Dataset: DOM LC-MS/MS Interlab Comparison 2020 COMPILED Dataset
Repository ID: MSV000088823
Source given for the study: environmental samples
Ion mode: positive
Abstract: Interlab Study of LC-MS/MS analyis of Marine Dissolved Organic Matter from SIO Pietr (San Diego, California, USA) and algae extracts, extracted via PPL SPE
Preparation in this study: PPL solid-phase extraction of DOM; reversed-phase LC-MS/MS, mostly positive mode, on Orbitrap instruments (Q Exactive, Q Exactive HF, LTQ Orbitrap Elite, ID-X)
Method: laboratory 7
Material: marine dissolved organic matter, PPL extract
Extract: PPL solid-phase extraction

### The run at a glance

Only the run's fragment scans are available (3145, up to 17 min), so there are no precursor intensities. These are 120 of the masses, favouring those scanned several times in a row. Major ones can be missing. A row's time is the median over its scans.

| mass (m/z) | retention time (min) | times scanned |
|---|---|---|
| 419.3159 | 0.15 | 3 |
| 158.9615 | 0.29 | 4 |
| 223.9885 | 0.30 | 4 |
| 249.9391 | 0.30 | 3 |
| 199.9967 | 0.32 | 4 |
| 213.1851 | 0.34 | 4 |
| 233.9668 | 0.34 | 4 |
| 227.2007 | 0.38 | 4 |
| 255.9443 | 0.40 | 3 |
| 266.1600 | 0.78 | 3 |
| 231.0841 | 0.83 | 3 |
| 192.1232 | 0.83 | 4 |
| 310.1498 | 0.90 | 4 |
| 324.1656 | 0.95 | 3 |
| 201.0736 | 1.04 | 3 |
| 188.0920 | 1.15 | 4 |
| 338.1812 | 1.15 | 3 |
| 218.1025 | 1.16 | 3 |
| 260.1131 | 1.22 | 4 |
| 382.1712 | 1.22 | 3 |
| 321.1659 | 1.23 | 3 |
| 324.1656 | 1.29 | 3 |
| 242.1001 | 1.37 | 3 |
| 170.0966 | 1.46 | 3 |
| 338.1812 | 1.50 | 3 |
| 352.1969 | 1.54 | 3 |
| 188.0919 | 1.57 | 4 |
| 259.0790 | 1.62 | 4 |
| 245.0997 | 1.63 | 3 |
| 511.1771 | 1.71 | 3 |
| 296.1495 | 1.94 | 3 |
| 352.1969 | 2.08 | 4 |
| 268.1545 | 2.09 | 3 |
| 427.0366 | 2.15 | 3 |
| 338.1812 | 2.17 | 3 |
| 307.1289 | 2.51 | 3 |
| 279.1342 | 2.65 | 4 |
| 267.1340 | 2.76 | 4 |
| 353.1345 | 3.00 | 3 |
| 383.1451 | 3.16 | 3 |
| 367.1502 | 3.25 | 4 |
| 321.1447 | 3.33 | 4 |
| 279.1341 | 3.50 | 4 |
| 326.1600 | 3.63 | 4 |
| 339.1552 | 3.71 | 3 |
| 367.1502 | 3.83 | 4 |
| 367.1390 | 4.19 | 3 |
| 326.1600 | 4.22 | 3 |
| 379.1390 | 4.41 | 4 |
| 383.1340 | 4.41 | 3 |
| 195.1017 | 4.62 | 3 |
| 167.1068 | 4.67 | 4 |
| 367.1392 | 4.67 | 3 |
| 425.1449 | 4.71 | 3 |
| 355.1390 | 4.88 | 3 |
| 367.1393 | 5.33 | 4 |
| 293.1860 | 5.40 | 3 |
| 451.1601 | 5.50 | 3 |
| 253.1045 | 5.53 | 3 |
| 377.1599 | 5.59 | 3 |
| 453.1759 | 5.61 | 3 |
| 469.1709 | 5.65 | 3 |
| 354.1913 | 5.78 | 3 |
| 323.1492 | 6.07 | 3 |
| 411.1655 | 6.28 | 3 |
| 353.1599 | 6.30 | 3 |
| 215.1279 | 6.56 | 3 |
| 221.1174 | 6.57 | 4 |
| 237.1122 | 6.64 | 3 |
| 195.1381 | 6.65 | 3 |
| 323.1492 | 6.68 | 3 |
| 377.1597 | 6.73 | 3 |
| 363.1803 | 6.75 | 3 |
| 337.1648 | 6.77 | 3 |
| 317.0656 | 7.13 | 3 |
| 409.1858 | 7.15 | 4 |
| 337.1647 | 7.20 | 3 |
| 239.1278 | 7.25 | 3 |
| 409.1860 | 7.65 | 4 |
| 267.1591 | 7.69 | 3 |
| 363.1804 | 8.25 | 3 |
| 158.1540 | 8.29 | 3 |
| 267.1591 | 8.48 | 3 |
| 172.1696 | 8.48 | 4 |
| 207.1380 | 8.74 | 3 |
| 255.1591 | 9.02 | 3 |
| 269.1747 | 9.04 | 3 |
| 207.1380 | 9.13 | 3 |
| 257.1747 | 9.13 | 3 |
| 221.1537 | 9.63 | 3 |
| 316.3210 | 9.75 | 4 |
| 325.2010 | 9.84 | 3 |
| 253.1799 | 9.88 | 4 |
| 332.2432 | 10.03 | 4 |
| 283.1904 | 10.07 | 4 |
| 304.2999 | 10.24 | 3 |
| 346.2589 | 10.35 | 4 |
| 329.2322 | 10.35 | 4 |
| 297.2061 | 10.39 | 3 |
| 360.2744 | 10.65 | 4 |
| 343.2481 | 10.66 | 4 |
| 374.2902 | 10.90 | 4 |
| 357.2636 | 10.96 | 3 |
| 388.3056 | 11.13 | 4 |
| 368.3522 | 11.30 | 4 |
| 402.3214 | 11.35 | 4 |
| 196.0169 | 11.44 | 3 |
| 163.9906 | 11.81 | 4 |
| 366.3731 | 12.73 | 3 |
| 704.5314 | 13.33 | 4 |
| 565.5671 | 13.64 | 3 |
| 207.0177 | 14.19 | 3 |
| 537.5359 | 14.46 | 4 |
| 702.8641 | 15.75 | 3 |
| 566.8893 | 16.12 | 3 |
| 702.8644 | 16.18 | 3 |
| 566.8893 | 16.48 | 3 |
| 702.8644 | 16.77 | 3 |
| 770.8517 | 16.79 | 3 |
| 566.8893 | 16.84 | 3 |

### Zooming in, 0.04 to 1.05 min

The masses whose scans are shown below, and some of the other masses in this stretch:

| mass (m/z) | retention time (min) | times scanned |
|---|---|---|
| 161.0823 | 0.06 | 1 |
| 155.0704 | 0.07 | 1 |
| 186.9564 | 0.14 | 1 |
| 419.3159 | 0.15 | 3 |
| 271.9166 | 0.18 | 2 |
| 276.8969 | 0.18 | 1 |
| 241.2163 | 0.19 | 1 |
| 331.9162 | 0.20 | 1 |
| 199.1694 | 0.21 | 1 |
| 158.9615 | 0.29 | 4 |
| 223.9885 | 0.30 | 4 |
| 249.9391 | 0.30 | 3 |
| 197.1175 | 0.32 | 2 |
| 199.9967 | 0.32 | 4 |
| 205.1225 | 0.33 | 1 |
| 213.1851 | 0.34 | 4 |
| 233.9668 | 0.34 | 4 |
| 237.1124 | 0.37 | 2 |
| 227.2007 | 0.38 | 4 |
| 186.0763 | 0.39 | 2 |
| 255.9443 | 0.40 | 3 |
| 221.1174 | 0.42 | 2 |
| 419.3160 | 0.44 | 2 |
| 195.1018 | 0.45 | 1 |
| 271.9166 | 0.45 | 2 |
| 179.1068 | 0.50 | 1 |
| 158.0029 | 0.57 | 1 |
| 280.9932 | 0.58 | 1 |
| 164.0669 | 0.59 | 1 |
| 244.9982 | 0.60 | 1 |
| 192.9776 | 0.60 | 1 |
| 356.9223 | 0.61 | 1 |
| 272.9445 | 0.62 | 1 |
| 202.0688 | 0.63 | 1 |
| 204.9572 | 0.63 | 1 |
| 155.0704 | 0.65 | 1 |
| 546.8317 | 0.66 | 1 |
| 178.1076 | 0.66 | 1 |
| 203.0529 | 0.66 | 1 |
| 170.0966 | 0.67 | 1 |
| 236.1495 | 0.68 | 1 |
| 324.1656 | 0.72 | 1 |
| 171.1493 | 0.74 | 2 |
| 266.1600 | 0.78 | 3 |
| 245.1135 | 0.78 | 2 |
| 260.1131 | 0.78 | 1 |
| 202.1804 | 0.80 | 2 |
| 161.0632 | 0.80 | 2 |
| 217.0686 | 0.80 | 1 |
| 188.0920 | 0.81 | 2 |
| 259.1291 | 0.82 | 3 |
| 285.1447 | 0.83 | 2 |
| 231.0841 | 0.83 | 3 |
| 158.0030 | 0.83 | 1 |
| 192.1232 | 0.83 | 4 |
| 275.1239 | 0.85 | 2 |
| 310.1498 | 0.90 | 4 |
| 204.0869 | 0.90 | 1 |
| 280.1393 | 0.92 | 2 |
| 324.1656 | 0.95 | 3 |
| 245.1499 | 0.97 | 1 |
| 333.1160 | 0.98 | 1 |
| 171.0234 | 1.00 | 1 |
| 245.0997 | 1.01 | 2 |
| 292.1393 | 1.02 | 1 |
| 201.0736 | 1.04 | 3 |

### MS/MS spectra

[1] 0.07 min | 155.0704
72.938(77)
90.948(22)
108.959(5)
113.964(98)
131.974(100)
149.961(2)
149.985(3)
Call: Ion formula C8H11O3+; adduct and structure open. Much of the strong signal is not assigned to this ion.

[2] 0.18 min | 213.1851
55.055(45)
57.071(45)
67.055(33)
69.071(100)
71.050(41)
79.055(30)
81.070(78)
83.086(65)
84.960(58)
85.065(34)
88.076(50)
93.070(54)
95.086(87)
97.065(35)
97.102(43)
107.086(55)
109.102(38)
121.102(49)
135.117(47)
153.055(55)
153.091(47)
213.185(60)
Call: C13H25O2+; most likely C13H24O2 as [M+H]+. No structure assigned.
Assigned peaks: m/z 213.185 C13H25O2+ precursor | m/z 135.117 C10H15+ | m/z 109.102 C8H13+ | m/z 107.086 C8H11+ | m/z 97.102 C7H13+ | m/z 97.065 C6H9O+ | m/z 95.086 C7H11+ | m/z 93.070 C7H9+ | m/z 85.065 C5H9O+ | m/z 83.086 C6H11+ | m/z 81.070 C6H9+ | m/z 79.055 C6H7+ | m/z 71.050 C4H7O+ | m/z 69.071 C5H9+ | m/z 67.055 C5H7+ | m/z 57.071 C4H9+ | m/z 55.055 C4H7+

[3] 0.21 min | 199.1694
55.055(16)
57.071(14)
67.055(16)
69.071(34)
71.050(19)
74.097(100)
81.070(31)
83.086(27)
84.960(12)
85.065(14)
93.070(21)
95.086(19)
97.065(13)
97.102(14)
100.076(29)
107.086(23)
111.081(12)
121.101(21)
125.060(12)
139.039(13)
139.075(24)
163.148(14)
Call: C12H23O2+; most likely C12H22O2 as [M+H]+. No structure assigned.
Assigned peaks: m/z 163.148 C12H19+ | m/z 121.101 C9H13+ | m/z 111.081 C7H11O+ | m/z 107.086 C8H11+ | m/z 97.102 C7H13+ | m/z 97.065 C6H9O+ | m/z 95.086 C7H11+ | m/z 93.070 C7H9+ | m/z 85.065 C5H9O+ | m/z 83.086 C6H11+ | m/z 81.070 C6H9+ | m/z 71.050 C4H7O+ | m/z 69.071 C5H9+ | m/z 67.055 C5H7+ | m/z 57.071 C4H9+ | m/z 55.055 C4H7+

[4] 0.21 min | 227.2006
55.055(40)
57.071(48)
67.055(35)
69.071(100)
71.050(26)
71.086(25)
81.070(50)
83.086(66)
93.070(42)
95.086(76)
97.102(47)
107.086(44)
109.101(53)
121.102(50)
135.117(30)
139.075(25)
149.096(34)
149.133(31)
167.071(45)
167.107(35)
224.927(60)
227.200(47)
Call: C14H27O2+; most likely C14H26O2 as [M+H]+. No structure assigned.
Assigned peaks: m/z 227.200 C14H27O2+ precursor | m/z 149.133 C11H17+ | m/z 121.102 C9H13+ | m/z 109.101 C8H13+ | m/z 107.086 C8H11+ | m/z 97.102 C7H13+ | m/z 95.086 C7H11+ | m/z 93.070 C7H9+ | m/z 83.086 C6H11+ | m/z 81.070 C6H9+ | m/z 71.086 C5H11+ | m/z 71.050 C4H7O+ | m/z 69.071 C5H9+ | m/z 67.055 C5H7+ | m/z 57.071 C4H9+ | m/z 55.055 C4H7+

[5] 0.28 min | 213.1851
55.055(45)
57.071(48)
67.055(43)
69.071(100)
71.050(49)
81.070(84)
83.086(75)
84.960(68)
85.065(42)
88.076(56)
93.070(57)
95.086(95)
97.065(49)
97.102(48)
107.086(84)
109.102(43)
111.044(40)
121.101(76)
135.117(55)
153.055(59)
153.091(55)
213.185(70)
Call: C13H25O2+; most likely C13H24O2 as [M+H]+. No structure assigned.
Assigned peaks: m/z 213.185 C13H25O2+ precursor | m/z 135.117 C10H15+ | m/z 109.102 C8H13+ | m/z 107.086 C8H11+ | m/z 97.102 C7H13+ | m/z 97.065 C6H9O+ | m/z 95.086 C7H11+ | m/z 93.070 C7H9+ | m/z 85.065 C5H9O+ | m/z 83.086 C6H11+ | m/z 81.070 C6H9+ | m/z 71.050 C4H7O+ | m/z 69.071 C5H9+ | m/z 67.055 C5H7+ | m/z 57.071 C4H9+ | m/z 55.055 C4H7+

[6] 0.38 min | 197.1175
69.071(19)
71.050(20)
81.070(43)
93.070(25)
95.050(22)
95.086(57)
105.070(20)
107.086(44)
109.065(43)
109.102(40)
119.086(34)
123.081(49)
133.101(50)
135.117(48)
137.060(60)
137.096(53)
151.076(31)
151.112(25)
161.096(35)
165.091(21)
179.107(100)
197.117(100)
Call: C11H17O3+; most likely C11H16O3 as [M+H]+. No structure assigned.
Assigned peaks: m/z 197.117 C11H17O3+ precursor | m/z 179.107 C11H15O2+ | m/z 165.091 C10H13O2+ | m/z 161.096 C11H13O+ | m/z 151.112 C10H15O+ | m/z 151.076 C9H11O2+ | m/z 137.096 C9H13O+ | m/z 137.060 C8H9O2+ | m/z 135.117 C10H15+ | m/z 133.101 C10H13+ | m/z 123.081 C8H11O+ | m/z 119.086 C9H11+ | m/z 109.102 C8H13+ | m/z 109.065 C7H9O+ | m/z 107.086 C8H11+ | m/z 105.070 C8H9+ | m/z 95.086 C7H11+ | m/z 95.050 C6H7O+ | m/z 93.070 C7H9+ | m/z 81.070 C6H9+ | m/z 71.050 C4H7O+ | m/z 69.071 C5H9+
Structure candidates for C11H16O3 [M+H]+, most likely first: Loliolide, CC1(C)CC(O)CC2(C)OC(=O)C=C12: 0.14 | none of these: 0.86

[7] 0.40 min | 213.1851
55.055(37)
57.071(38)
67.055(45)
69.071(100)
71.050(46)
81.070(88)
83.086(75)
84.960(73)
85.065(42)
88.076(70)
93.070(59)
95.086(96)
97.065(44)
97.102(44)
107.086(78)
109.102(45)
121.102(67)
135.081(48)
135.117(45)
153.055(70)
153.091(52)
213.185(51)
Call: C13H25O2+; most likely C13H24O2 as [M+H]+. No structure assigned.
Assigned peaks: m/z 213.185 C13H25O2+ precursor | m/z 135.117 C10H15+ | m/z 109.102 C8H13+ | m/z 107.086 C8H11+ | m/z 97.102 C7H13+ | m/z 97.065 C6H9O+ | m/z 95.086 C7H11+ | m/z 93.070 C7H9+ | m/z 85.065 C5H9O+ | m/z 83.086 C6H11+ | m/z 81.070 C6H9+ | m/z 71.050 C4H7O+ | m/z 69.071 C5H9+ | m/z 67.055 C5H7+ | m/z 57.071 C4H9+ | m/z 55.055 C4H7+

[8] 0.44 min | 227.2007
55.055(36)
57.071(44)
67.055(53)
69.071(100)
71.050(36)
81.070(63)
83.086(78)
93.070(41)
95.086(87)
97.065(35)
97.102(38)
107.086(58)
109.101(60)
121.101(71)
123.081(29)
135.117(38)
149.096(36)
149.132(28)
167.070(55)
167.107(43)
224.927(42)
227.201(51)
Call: C14H27O2+; most likely C14H26O2 as [M+H]+. No structure assigned.
Assigned peaks: m/z 227.201 C14H27O2+ precursor | m/z 149.132 C11H17+ | m/z 123.081 C8H11O+ | m/z 121.101 C9H13+ | m/z 109.101 C8H13+ | m/z 107.086 C8H11+ | m/z 97.102 C7H13+ | m/z 97.065 C6H9O+ | m/z 95.086 C7H11+ | m/z 93.070 C7H9+ | m/z 83.086 C6H11+ | m/z 81.070 C6H9+ | m/z 71.050 C4H7O+ | m/z 69.071 C5H9+ | m/z 67.055 C5H7+ | m/z 57.071 C4H9+ | m/z 55.055 C4H7+

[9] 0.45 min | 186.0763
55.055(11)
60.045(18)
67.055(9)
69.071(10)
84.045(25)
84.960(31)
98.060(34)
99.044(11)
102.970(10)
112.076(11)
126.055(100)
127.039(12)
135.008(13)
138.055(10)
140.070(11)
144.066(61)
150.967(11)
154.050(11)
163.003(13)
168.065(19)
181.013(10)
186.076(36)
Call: Ion formula C8H12NO4+; adduct and structure open.
Assigned peaks: m/z 186.076 C8H12NO4+ precursor | m/z 154.050 C7H8NO3+ | m/z 144.066 C6H10NO3+ | m/z 140.070 C7H10NO2+ | m/z 138.055 C7H8NO2+ | m/z 127.039 C6H7O3+ | m/z 126.055 C6H8NO2+ | m/z 112.076 C6H10NO+ | m/z 99.044 C5H7O2+ | m/z 98.060 C5H8NO+ | m/z 84.045 C4H6NO+ | m/z 69.071 C5H9+ | m/z 67.055 C5H7+ | m/z 60.045 C2H6NO+ | m/z 55.055 C4H7+

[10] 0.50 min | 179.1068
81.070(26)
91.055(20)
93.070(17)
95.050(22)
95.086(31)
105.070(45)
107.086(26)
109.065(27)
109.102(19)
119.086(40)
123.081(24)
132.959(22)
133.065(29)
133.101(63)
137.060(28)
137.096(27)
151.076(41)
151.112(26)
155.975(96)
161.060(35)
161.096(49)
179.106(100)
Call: Ion formula C11H15O2+; adduct and structure open.
Assigned peaks: m/z 179.106 C11H15O2+ precursor | m/z 161.096 C11H13O+ | m/z 151.112 C10H15O+ | m/z 151.076 C9H11O2+ | m/z 137.096 C9H13O+ | m/z 137.060 C8H9O2+ | m/z 133.101 C10H13+ | m/z 133.065 C9H9O+ | m/z 123.081 C8H11O+ | m/z 119.086 C9H11+ | m/z 109.102 C8H13+ | m/z 109.065 C7H9O+ | m/z 107.086 C8H11+ | m/z 105.070 C8H9+ | m/z 95.086 C7H11+ | m/z 95.050 C6H7O+ | m/z 93.070 C7H9+ | m/z 91.055 C7H7+ | m/z 81.070 C6H9+

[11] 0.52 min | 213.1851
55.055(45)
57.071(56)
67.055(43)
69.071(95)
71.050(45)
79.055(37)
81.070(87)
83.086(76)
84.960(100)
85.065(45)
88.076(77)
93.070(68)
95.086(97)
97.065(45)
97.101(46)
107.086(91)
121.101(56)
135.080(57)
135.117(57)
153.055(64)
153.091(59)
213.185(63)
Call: C13H25O2+; most likely C13H24O2 as [M+H]+. No structure assigned.
Assigned peaks: m/z 213.185 C13H25O2+ precursor | m/z 135.117 C10H15+ | m/z 107.086 C8H11+ | m/z 97.101 C7H13+ | m/z 97.065 C6H9O+ | m/z 95.086 C7H11+ | m/z 93.070 C7H9+ | m/z 85.065 C5H9O+ | m/z 83.086 C6H11+ | m/z 81.070 C6H9+ | m/z 79.055 C6H7+ | m/z 71.050 C4H7O+ | m/z 69.071 C5H9+ | m/z 67.055 C5H7+ | m/z 57.071 C4H9+ | m/z 55.055 C4H7+

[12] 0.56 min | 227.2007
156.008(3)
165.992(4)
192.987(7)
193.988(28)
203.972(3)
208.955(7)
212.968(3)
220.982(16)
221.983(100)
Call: Ion formula C14H27O2+; adduct and structure open. A better scan would help confirm this. Much of the strong signal is not assigned to this ion.

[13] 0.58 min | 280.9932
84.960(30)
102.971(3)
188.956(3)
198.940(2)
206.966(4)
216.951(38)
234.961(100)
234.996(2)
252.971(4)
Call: Reads as inorganic or metal-containing ion.

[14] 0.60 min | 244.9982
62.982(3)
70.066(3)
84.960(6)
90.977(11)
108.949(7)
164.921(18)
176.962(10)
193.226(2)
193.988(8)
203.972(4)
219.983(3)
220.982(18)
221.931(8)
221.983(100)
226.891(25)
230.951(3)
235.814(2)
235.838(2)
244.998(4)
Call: Reads as inorganic or metal-containing ion.

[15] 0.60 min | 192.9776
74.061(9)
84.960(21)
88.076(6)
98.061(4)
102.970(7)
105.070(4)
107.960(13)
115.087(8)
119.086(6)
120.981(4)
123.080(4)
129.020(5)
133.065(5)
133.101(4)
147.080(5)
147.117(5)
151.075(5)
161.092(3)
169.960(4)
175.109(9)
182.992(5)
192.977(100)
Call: Reads as calcium adduct ion (CaC3H4N3O3Na+).

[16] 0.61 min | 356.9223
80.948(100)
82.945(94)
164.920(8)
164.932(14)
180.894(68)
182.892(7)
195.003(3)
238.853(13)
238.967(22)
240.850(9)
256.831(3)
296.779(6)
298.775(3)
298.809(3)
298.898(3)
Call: Reads as inorganic or metal-containing ion.

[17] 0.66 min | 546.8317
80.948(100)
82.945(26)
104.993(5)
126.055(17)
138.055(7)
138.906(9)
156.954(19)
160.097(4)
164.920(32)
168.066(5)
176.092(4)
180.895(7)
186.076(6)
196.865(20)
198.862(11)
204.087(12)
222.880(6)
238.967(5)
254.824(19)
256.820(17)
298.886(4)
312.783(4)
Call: Reads as inorganic or metal-containing ion.

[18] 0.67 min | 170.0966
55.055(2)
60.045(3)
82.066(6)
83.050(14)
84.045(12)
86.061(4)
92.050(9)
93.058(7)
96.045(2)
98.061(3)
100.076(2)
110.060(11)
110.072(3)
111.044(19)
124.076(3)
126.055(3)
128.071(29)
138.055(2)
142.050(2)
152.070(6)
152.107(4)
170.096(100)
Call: Tentative composition C12H12N+.

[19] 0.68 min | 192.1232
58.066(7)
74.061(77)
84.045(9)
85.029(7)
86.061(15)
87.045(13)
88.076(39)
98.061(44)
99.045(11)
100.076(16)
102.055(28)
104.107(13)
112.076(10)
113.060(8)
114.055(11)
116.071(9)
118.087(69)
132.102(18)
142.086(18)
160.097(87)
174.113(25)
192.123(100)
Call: Ion formula C8H18NO4+; adduct and structure open.
Assigned peaks: m/z 192.123 C8H18NO4+ precursor | m/z 174.113 C8H16NO3+ | m/z 160.097 C7H14NO3+ | m/z 142.086 C7H12NO2+ | m/z 132.102 C6H14NO2+ | m/z 118.087 C5H12NO2+ | m/z 116.071 C5H10NO2+ | m/z 114.055 C5H8NO2+ | m/z 113.060 C6H9O2+ | m/z 112.076 C6H10NO+ | m/z 104.107 C5H14NO+ | m/z 102.055 C4H8NO2+ | m/z 100.076 C5H10NO+ | m/z 99.045 C5H7O2+ | m/z 98.061 C5H8NO+ | m/z 88.076 C4H10NO+ | m/z 87.045 C4H7O2+ | m/z 86.061 C4H8NO+ | m/z 85.029 C4H5O2+ | m/z 84.045 C4H6NO+ | m/z 74.061 C3H8NO+ | m/z 58.066 C3H8N+

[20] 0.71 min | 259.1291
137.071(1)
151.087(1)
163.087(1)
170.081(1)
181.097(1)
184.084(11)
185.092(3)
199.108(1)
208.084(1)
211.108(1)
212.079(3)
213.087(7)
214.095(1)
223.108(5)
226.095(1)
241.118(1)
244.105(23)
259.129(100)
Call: C11H19N2O5+; most likely C11H18N2O5 as [M+H]+. No structure assigned.
Assigned peaks: m/z 259.129 C11H19N2O5+ precursor | m/z 244.105 C10H16N2O5+• | m/z 223.108 C11H15N2O3+ | m/z 213.087 C9H13N2O4+ | m/z 212.079 C9H12N2O4+• | m/z 211.108 C10H15N2O3+ | m/z 199.108 C9H15N2O3+ | m/z 185.092 C8H13N2O3+ | m/z 184.084 C8H12N2O3+• | m/z 170.081 C8H12NO3+ | m/z 151.087 C8H11N2O+
Structure candidates for C11H18N2O5 [M+H]+, most likely first: aplysiapalythine C, CN=C1CC(O)(CO)CC(NCC(=O)O)=C1OC: 0.29 | COC1=C(NC=C(O)CO)CC(O)(CO)CC1=N (in silico): 0.06 | none of these: 0.65

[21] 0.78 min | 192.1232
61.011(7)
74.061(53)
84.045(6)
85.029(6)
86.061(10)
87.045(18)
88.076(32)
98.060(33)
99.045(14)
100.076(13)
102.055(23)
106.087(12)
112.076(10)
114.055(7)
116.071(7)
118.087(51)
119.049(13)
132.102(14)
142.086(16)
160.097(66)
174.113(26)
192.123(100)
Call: C8H18NO4+; most likely C8H17NO4 as [M+H]+. No structure assigned.
Assigned peaks: m/z 192.123 C8H18NO4+ precursor | m/z 174.113 C8H16NO3+ | m/z 160.097 C7H14NO3+ | m/z 142.086 C7H12NO2+ | m/z 132.102 C6H14NO2+ | m/z 118.087 C5H12NO2+ | m/z 116.071 C5H10NO2+ | m/z 114.055 C5H8NO2+ | m/z 112.076 C6H10NO+ | m/z 106.087 C4H12NO2+ | m/z 102.055 C4H8NO2+ | m/z 100.076 C5H10NO+ | m/z 99.045 C5H7O2+ | m/z 98.060 C5H8NO+ | m/z 88.076 C4H10NO+ | m/z 87.045 C4H7O2+ | m/z 86.061 C4H8NO+ | m/z 85.029 C4H5O2+ | m/z 84.045 C4H6NO+ | m/z 74.061 C3H8NO+

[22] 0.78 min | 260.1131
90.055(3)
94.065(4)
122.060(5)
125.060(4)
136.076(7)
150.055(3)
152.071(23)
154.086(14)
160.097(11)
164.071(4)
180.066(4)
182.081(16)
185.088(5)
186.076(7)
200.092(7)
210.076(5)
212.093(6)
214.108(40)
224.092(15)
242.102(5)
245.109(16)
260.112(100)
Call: C11H18NO6+; most likely C11H17NO6 as [M+H]+. No structure assigned. Likely class: Carboxylic acids and derivatives.
Assigned peaks: m/z 260.112 C11H18NO6+ precursor | m/z 224.092 C11H14NO4+ | m/z 214.108 C10H16NO4+ | m/z 212.093 C10H14NO4+ | m/z 210.076 C10H12NO4+ | m/z 200.092 C9H14NO4+ | m/z 186.076 C8H12NO4+ | m/z 182.081 C9H12NO3+ | m/z 180.066 C9H10NO3+ | m/z 164.071 C9H10NO2+ | m/z 160.097 C7H14NO3+ | m/z 154.086 C8H12NO2+ | m/z 152.071 C8H10NO2+ | m/z 150.055 C8H8NO2+ | m/z 136.076 C8H10NO+ | m/z 125.060 C7H9O2+ | m/z 122.060 C7H8NO+ | m/z 94.065 C6H8N+ | m/z 90.055 C3H8NO2+

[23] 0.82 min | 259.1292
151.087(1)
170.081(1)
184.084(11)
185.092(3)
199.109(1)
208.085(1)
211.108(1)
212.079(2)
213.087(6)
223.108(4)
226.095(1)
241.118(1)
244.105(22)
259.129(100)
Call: C11H19N2O5+; most likely C11H18N2O5 as [M+H]+. No structure assigned.
Assigned peaks: m/z 259.129 C11H19N2O5+ precursor | m/z 244.105 C10H16N2O5+• | m/z 223.108 C11H15N2O3+ | m/z 213.087 C9H13N2O4+ | m/z 212.079 C9H12N2O4+• | m/z 211.108 C10H15N2O3+ | m/z 185.092 C8H13N2O3+ | m/z 184.084 C8H12N2O3+• | m/z 170.081 C8H12NO3+
Structure candidates for C11H18N2O5 [M+H]+, most likely first: aplysiapalythine C, CN=C1CC(O)(CO)CC(NCC(=O)O)=C1OC: 0.29 | COC1=C(NC=C(O)CO)CC(O)(CO)CC1=N (in silico): 0.06 | none of these: 0.65

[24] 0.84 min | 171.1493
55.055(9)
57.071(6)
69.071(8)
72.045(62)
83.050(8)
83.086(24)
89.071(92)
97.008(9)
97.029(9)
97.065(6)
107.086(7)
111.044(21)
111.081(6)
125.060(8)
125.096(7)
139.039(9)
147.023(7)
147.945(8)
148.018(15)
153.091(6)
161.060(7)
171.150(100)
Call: C9H19N2O+; most likely C9H18N2O as [M+H]+. No structure assigned.
Assigned peaks: m/z 171.150 C9H19N2O+ precursor | m/z 125.096 C8H13O+ | m/z 111.081 C7H11O+ | m/z 107.086 C8H11+ | m/z 97.065 C6H9O+ | m/z 89.071 C3H9N2O+ | m/z 83.086 C6H11+ | m/z 83.050 C5H7O+ | m/z 72.045 C3H6NO+ | m/z 69.071 C5H9+ | m/z 57.071 C4H9+ | m/z 55.055 C4H7+

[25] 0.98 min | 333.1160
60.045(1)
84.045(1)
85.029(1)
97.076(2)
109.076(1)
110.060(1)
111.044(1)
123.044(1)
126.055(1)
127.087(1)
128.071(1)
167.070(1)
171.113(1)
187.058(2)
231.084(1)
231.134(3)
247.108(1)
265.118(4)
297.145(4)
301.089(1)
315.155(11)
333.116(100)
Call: Mass differences fit C6H10O4 to 187.058. Low-mass fragments fit 171.113 C8H15N2O2+, 128.071 C6H10NO2+, 127.087 C6H11N2O+, 126.055 C6H8NO2+, 123.044 C7H7O2+, 111.044 C6H7O2+, 110.060 C6H8NO+, 109.076 C6H9N2+, 97.076 C5H9N2+, 85.029 C4H5O2+, 84.045 C4H6NO+.

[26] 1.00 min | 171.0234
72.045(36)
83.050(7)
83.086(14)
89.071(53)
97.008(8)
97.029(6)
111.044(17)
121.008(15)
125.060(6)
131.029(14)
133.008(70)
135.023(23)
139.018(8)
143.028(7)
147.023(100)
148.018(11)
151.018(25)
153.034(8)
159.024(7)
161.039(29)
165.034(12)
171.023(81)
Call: Mass differences fit HF to 151.018. Low-mass fragments fit 111.044 C6H7O2+, 97.029 C5H5O2+, 83.050 C5H7O+, 72.045 C3H6NO+.

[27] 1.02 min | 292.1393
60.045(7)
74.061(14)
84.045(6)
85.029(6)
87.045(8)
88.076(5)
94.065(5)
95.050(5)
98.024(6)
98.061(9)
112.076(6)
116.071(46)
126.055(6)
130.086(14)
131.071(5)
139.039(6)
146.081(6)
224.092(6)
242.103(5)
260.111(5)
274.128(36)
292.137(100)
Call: Mass differences fit H2O to 274.128, C6H10O4 to 146.081, C6H10O5 to 130.086, C6H12O6 to 112.076. Low-mass fragments fit 146.081 C6H12NO3+, 131.071 C6H11O3+, 130.086 C6H12NO2+, 126.055 C6H8NO2+, 116.071 C5H10NO2+, 112.076 C6H10NO+, 98.061 C5H8NO+, 98.024 C4H4NO2+, 95.050 C6H7O+, 94.065 C6H8N+, 88.076 C4H10NO+, 87.045 C4H7O2+, 85.029 C4H5O2+, 84.045 C4H6NO+, 74.061 C3H8NO+.

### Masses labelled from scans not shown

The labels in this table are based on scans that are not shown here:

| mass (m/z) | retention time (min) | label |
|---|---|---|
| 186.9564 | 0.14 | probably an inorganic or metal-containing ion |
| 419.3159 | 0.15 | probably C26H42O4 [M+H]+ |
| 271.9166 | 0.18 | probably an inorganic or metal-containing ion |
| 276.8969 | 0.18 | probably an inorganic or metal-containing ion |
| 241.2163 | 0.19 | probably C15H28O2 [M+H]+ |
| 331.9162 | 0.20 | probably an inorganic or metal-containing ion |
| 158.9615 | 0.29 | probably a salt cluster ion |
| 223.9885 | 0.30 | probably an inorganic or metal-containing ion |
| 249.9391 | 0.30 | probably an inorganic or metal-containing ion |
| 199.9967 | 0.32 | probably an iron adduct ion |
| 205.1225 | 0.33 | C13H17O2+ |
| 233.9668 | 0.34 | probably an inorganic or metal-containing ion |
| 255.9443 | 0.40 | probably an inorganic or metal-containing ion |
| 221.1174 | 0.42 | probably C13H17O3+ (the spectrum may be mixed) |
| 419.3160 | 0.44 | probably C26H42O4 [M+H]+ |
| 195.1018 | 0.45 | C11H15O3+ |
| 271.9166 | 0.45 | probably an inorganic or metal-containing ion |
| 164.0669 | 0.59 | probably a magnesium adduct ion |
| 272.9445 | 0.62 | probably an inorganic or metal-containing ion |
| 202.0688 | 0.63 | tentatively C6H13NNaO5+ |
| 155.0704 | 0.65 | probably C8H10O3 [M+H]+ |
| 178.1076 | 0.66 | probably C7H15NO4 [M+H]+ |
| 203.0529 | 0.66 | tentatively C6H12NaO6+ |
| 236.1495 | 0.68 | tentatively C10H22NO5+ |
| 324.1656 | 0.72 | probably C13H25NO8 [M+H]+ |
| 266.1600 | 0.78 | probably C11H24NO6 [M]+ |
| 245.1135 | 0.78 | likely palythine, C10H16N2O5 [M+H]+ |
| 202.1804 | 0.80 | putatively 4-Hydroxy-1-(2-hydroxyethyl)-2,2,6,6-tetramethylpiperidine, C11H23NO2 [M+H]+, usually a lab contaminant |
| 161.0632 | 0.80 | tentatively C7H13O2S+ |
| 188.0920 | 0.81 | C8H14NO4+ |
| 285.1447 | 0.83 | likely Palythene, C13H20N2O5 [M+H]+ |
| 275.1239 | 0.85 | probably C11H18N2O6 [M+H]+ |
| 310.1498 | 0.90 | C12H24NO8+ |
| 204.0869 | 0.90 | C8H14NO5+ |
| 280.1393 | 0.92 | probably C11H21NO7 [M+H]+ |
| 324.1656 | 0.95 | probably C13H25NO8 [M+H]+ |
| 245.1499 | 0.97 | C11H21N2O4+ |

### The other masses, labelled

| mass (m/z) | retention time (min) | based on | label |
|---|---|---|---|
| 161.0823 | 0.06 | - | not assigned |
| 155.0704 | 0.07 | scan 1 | probably C8H11O3+ (the spectrum may be mixed) |
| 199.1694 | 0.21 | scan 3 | probably C12H22O2 [M+H]+ |
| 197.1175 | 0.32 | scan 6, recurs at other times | probably C11H16O3 [M+H]+ (perhaps background, or a peak's tail) |
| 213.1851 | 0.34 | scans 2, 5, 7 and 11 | probably C13H24O2 [M+H]+ |
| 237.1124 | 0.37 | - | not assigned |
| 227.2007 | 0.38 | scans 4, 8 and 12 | probably C14H26O2 [M+H]+ |
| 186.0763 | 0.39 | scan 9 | C8H12NO4+ |
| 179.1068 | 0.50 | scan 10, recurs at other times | C11H15O2+ (perhaps background, or a peak's tail) |
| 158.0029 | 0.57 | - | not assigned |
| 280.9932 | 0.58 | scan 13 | probably an inorganic or metal-containing ion |
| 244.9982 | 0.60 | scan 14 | probably an inorganic or metal-containing ion |
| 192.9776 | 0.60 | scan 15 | probably a calcium adduct ion |
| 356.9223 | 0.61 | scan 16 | probably an inorganic or metal-containing ion |
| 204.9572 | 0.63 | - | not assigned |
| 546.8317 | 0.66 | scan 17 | probably an inorganic or metal-containing ion |
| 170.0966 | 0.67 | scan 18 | tentatively C12H12N+ |
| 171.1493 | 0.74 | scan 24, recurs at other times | probably C9H18N2O [M+H]+ (perhaps background, or a peak's tail) |
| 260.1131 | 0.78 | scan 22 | probably C11H17NO6 [M+H]+ |
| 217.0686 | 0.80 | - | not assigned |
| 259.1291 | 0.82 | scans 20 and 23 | probably C11H18N2O5 [M+H]+ |
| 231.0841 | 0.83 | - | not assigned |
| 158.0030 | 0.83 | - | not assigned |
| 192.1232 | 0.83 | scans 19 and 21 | probably C8H17NO4 [M+H]+ |
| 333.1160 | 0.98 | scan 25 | not assigned |
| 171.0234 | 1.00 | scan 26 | not assigned |
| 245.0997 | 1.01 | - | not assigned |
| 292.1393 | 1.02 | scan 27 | not assigned |
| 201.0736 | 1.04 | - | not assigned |